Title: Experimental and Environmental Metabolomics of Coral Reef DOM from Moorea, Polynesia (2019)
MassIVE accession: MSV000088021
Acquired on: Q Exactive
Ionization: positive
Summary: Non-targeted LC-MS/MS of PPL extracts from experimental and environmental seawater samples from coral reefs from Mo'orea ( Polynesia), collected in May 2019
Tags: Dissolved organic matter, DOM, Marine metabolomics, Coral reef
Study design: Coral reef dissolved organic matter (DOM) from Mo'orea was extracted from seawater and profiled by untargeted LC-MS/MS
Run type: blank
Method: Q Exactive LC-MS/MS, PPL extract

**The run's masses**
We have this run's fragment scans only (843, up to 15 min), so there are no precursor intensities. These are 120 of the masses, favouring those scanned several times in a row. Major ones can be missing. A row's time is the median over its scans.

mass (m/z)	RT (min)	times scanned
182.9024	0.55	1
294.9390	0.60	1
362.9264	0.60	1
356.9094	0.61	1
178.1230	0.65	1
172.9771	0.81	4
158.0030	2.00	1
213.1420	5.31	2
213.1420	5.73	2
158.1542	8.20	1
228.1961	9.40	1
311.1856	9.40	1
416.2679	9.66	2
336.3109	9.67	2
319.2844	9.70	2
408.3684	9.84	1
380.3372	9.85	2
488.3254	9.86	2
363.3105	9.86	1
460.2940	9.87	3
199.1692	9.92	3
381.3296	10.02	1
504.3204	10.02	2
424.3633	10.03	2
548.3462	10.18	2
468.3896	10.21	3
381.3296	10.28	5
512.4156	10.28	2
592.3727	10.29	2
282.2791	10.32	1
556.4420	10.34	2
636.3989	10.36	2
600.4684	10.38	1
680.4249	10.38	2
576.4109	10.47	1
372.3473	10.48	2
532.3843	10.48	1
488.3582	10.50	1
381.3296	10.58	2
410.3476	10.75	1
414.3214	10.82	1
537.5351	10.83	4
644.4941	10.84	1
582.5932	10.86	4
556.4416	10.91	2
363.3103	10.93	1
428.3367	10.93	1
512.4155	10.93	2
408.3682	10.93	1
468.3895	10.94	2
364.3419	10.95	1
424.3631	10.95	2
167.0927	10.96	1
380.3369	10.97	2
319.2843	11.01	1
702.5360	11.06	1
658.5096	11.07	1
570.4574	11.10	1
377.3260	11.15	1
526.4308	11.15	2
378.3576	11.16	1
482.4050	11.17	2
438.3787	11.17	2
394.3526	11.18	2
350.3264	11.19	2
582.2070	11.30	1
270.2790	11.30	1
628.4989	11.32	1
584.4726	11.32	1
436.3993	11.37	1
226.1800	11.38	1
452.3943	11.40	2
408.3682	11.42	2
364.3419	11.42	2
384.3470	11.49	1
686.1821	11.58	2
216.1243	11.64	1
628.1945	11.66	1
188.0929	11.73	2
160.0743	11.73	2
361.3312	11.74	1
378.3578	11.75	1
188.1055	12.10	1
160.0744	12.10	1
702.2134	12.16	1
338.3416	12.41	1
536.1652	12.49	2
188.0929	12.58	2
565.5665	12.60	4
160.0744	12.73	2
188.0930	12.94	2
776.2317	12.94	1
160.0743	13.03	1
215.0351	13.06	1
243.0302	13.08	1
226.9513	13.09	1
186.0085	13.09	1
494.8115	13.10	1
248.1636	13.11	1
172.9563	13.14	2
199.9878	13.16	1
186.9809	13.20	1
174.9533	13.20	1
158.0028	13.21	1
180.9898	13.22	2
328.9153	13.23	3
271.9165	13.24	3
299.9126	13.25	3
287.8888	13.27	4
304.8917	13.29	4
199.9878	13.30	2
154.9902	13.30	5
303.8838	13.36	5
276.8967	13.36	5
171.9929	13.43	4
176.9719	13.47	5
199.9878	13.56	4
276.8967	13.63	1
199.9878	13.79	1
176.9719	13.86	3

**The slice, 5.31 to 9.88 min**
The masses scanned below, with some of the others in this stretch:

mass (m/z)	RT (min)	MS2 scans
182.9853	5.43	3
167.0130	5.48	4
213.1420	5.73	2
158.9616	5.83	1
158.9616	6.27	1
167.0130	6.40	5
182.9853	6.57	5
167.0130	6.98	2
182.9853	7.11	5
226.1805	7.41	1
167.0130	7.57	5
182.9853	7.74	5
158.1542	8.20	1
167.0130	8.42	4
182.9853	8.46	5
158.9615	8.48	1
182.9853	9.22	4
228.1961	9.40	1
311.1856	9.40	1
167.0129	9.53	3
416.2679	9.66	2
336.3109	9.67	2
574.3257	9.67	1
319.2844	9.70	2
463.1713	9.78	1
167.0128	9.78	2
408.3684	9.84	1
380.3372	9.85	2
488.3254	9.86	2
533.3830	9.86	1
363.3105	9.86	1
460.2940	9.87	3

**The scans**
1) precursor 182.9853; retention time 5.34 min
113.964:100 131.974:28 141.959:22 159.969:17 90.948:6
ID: Reads as inorganic or metal-containing ion. Confidence 0.80.

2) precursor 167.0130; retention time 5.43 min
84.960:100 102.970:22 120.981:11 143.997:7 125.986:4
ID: Reads as inorganic or metal-containing ion. Confidence 0.80.

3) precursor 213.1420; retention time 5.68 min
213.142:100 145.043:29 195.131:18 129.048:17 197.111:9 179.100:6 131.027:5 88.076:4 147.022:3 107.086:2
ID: Precursor loses H2O to 195.131. By mass alone: 107.086 C8H11+.

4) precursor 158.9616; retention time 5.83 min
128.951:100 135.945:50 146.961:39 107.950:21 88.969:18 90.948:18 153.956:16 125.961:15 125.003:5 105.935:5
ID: Reads as salt cluster ion. Confidence 0.80.

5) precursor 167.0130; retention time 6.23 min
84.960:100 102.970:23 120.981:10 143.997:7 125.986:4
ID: Reads as inorganic or metal-containing ion. Confidence 0.80.

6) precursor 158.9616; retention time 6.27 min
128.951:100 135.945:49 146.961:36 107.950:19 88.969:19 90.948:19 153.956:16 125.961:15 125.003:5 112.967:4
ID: Reads as salt cluster ion. Confidence 0.80.

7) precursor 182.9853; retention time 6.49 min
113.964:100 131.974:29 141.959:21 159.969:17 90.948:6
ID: Reads as inorganic or metal-containing ion. Confidence 0.80.

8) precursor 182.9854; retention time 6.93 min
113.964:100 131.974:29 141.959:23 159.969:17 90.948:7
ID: Reads as inorganic or metal-containing ion. Confidence 0.80.

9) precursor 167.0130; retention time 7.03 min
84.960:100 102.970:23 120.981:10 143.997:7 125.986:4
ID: Reads as inorganic or metal-containing ion. Confidence 0.80.

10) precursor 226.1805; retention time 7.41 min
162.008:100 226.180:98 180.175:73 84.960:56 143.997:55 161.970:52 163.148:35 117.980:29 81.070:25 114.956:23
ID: Best ion formula, uncertain: C13H24NO2+. Some main peaks are unassigned, so the spectrum may be mixed.

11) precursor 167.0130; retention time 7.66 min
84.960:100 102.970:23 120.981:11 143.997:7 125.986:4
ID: Reads as inorganic or metal-containing ion. Confidence 0.80.

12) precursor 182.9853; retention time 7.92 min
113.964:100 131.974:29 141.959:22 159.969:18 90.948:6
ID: Reads as inorganic or metal-containing ion. Confidence 0.80.

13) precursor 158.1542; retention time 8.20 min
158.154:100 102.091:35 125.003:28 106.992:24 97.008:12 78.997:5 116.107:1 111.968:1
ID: C9H20NO+; most likely C9H19NO as [M+H]+. No structure assigned.

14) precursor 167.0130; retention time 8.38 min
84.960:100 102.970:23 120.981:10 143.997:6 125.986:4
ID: Reads as inorganic or metal-containing ion. Confidence 0.80.

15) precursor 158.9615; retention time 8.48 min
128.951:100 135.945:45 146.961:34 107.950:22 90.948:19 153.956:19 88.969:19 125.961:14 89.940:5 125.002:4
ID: Reads as salt cluster ion. Confidence 0.80.

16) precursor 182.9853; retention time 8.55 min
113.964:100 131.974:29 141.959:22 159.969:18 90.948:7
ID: Reads as inorganic or metal-containing ion. Confidence 0.80.

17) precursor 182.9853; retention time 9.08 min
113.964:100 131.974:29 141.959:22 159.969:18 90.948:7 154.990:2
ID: Reads as inorganic or metal-containing ion. Confidence 0.80.

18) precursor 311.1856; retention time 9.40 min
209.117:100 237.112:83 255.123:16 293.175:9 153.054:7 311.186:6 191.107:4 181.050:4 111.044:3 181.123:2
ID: C17H27O5+; most likely C17H26O5 as [M+H]+. No structure assigned. Confidence 0.83.
Fragment ions: 311.186 C17H27O5+ (precursor); 293.175 C17H25O4+ (H2O lost); 255.123 C13H19O5+ (C4H8 lost); 237.112 C13H17O4+ (C4H10O lost); 209.117 C12H17O3+; 153.054 C8H9O3+

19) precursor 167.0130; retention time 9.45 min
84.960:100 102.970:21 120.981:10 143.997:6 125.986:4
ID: Reads as inorganic or metal-containing ion. Confidence 0.80.

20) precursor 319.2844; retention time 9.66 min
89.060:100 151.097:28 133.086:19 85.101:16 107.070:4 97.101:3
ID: Putatively Triethylene Glycol Monododecyl Ether (C18H38O4, [M+H]+): C(COCCOCCO)OCCCCCCCCCCCC Branching and double-bond position are not determined by this spectrum.
Fragment ions: 151.097 C6H15O4+; 107.070 C4H11O3+; 97.101 C7H13+; 85.101 C6H13+

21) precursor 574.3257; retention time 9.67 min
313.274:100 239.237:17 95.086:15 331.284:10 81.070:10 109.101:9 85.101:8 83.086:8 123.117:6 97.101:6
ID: Tentatively the lipid SQMG 16:0 (C25H48O11S, [M+NH4]+). Confidence 0.59.
Fragment ions: 331.284 C19H39O4+; 313.274 C19H37O3+; 239.237 C16H31O+; 123.117 C9H15+; 109.101 C8H13+; 97.101 C7H13+; 95.086 C7H11+; 85.101 C6H13+; 83.086 C6H11+; 81.070 C6H9+

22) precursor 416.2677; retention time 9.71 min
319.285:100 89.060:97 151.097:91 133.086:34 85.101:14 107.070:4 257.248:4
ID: Tentatively 2-[2-(2-dodecoxyethoxy)ethoxy]ethyl hydrogen sulfate, CCCCCCCCCCCCOCCOCCOCCOS(=O)(=O)O or a related isomer (C18H38O7S, [M+NH4]+). Confidence 0.52. Likely class: Organic sulfuric acids and derivatives.
Possible structures for C18H38O7S [M+NH4]+ (probability): 2-[2-(2-dodecoxyethoxy)ethoxy]ethyl hydrogen sulfate, CCCCCCCCCCCCOCCOCCOCCOS(=O)(=O)O: 0.48; none of these: 0.52
Fragment ions: 319.285 C18H39O4+ (H3NO3S lost); 257.248 C16H33O2+; 151.097 C6H15O4+; 133.086 C6H13O3+; 107.070 C4H11O3+; 89.060 C4H9O2+; 85.101 C6H13+

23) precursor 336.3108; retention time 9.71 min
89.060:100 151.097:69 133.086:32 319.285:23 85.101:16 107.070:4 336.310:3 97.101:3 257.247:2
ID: Elutes with scan 20, and together they fit one molecule, C18H38O4, as [M+H]+ there and [M+NH4]+ here. Likely Triethylene Glycol Monododecyl Ether, CCCCCCCCCCCCOCCOCCOCCO or a close isomer (C18H38O4, [M+NH4]+). Confidence 0.72.
Fragment ions: 336.310 C18H42NO4+ (precursor); 319.285 C18H39O4+ (NH3 lost); 151.097 C6H15O4+; 107.070 C4H11O3+; 85.101 C6H13+

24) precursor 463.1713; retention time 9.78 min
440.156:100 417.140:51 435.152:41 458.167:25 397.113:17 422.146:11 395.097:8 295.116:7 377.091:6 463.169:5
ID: Best ion formula, uncertain: C22H27N2O9+. Another ion of the same compound would help confirm this. Some main peaks are unassigned, so the spectrum may be mixed.

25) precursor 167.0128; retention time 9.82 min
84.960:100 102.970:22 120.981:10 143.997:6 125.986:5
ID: Reads as inorganic or metal-containing ion. Confidence 0.80.

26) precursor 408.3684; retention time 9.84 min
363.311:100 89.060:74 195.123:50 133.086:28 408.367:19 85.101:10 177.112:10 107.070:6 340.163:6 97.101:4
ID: Tentatively 2-[2-[2-(2-tetradecoxyethoxy)ethoxy]ethoxy]ethanol, CCCCCCCCCCCCCCOCCOCCOCCOCCO or a related isomer (C22H46O5, [M+NH4]+). Confidence 0.52.
Possible structures for C22H46O5 [M+NH4]+ (probability): 2-[2-[2-(2-tetradecoxyethoxy)ethoxy]ethoxy]ethanol, CCCCCCCCCCCCCCOCCOCCOCCOCCO: 0.41; none of these: 0.59
Fragment ions: 408.367 C22H50NO5+ (precursor); 363.311 C20H43O5+ (C2H7N lost); 195.123 C8H19O5+; 107.070 C4H11O3+; 85.101 C6H13+

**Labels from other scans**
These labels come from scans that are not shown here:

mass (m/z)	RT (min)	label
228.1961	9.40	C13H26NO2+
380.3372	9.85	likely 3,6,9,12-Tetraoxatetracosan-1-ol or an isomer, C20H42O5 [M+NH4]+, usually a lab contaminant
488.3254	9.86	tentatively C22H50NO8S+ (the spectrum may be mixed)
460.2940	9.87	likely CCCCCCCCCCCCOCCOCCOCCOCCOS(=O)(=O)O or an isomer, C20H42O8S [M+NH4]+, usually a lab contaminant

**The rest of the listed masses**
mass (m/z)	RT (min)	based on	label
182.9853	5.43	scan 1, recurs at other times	probably an inorganic or metal-containing ion (perhaps background, or a peak's tail)
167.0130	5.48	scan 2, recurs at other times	probably an inorganic or metal-containing ion (perhaps background, or a peak's tail)
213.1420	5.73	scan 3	unlabelled
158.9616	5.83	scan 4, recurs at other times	probably a salt cluster ion (perhaps background, or a peak's tail)
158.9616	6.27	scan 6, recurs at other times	probably a salt cluster ion (perhaps background, or a peak's tail)
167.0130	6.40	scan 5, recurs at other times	probably an inorganic or metal-containing ion (perhaps background, or a peak's tail)
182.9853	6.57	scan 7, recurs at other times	probably an inorganic or metal-containing ion (perhaps background, or a peak's tail)
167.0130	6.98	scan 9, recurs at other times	probably an inorganic or metal-containing ion (perhaps background, or a peak's tail)
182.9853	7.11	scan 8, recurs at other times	probably an inorganic or metal-containing ion (perhaps background, or a peak's tail)
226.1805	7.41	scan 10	tentatively C13H24NO2+ (the spectrum may be mixed)
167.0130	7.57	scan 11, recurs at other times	probably an inorganic or metal-containing ion (perhaps background, or a peak's tail)
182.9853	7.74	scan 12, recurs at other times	probably an inorganic or metal-containing ion (perhaps background, or a peak's tail)
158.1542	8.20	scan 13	probably C9H19NO [M+H]+
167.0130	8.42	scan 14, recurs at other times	probably an inorganic or metal-containing ion (perhaps background, or a peak's tail)
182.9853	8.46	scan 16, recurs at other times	probably an inorganic or metal-containing ion (perhaps background, or a peak's tail)
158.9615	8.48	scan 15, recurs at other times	probably a salt cluster ion (perhaps background, or a peak's tail)
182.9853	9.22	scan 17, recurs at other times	probably an inorganic or metal-containing ion (perhaps background, or a peak's tail)
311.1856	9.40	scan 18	probably C17H26O5 [M+H]+
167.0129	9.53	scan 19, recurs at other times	probably an inorganic or metal-containing ion (perhaps background, or a peak's tail)
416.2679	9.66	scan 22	tentatively 2-[2-(2-dodecoxyethoxy)ethoxy]ethyl hydrogen sulfate or an isomer, C18H38O7S [M+NH4]+, usually a lab contaminant
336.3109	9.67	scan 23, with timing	probably [M+NH4]+ of the molecule that gives 319.2844 (putatively Triethylene Glycol Monododecyl Ether or an isomer), usually a lab contaminant
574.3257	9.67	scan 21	tentatively SQMG 16:0, C25H48O11S [M+NH4]+
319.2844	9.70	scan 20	putatively Triethylene Glycol Monododecyl Ether or an isomer, C18H38O4 [M+H]+, usually a lab contaminant
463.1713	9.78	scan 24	tentatively C22H27N2O9+ (the spectrum may be mixed)
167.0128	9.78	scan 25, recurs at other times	probably an inorganic or metal-containing ion (perhaps background, or a peak's tail)
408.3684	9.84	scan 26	tentatively 2-[2-[2-(2-tetradecoxyethoxy)ethoxy]ethoxy]ethanol or an isomer, C22H46O5 [M+NH4]+, usually a lab contaminant
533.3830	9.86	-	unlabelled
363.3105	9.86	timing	probably [M+H]+ of the molecule that gives 380.3372 (likely 3,6,9,12-Tetraoxatetracosan-1-ol or an isomer), usually a lab contaminant

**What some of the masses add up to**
- At 9.70 min, 2 masses probably come from one molecule, putatively Triethylene Glycol Monododecyl Ether or an isomer (C18H38O4), usually a lab contaminant: 319.2844 [M+H]+ and 336.3109 [M+NH4]+.
- At 9.85 min, 2 masses probably come from one molecule, likely 3,6,9,12-Tetraoxatetracosan-1-ol or an isomer (C20H42O5), usually a lab contaminant: 380.3372 [M+NH4]+ and 363.3105 [M+H]+.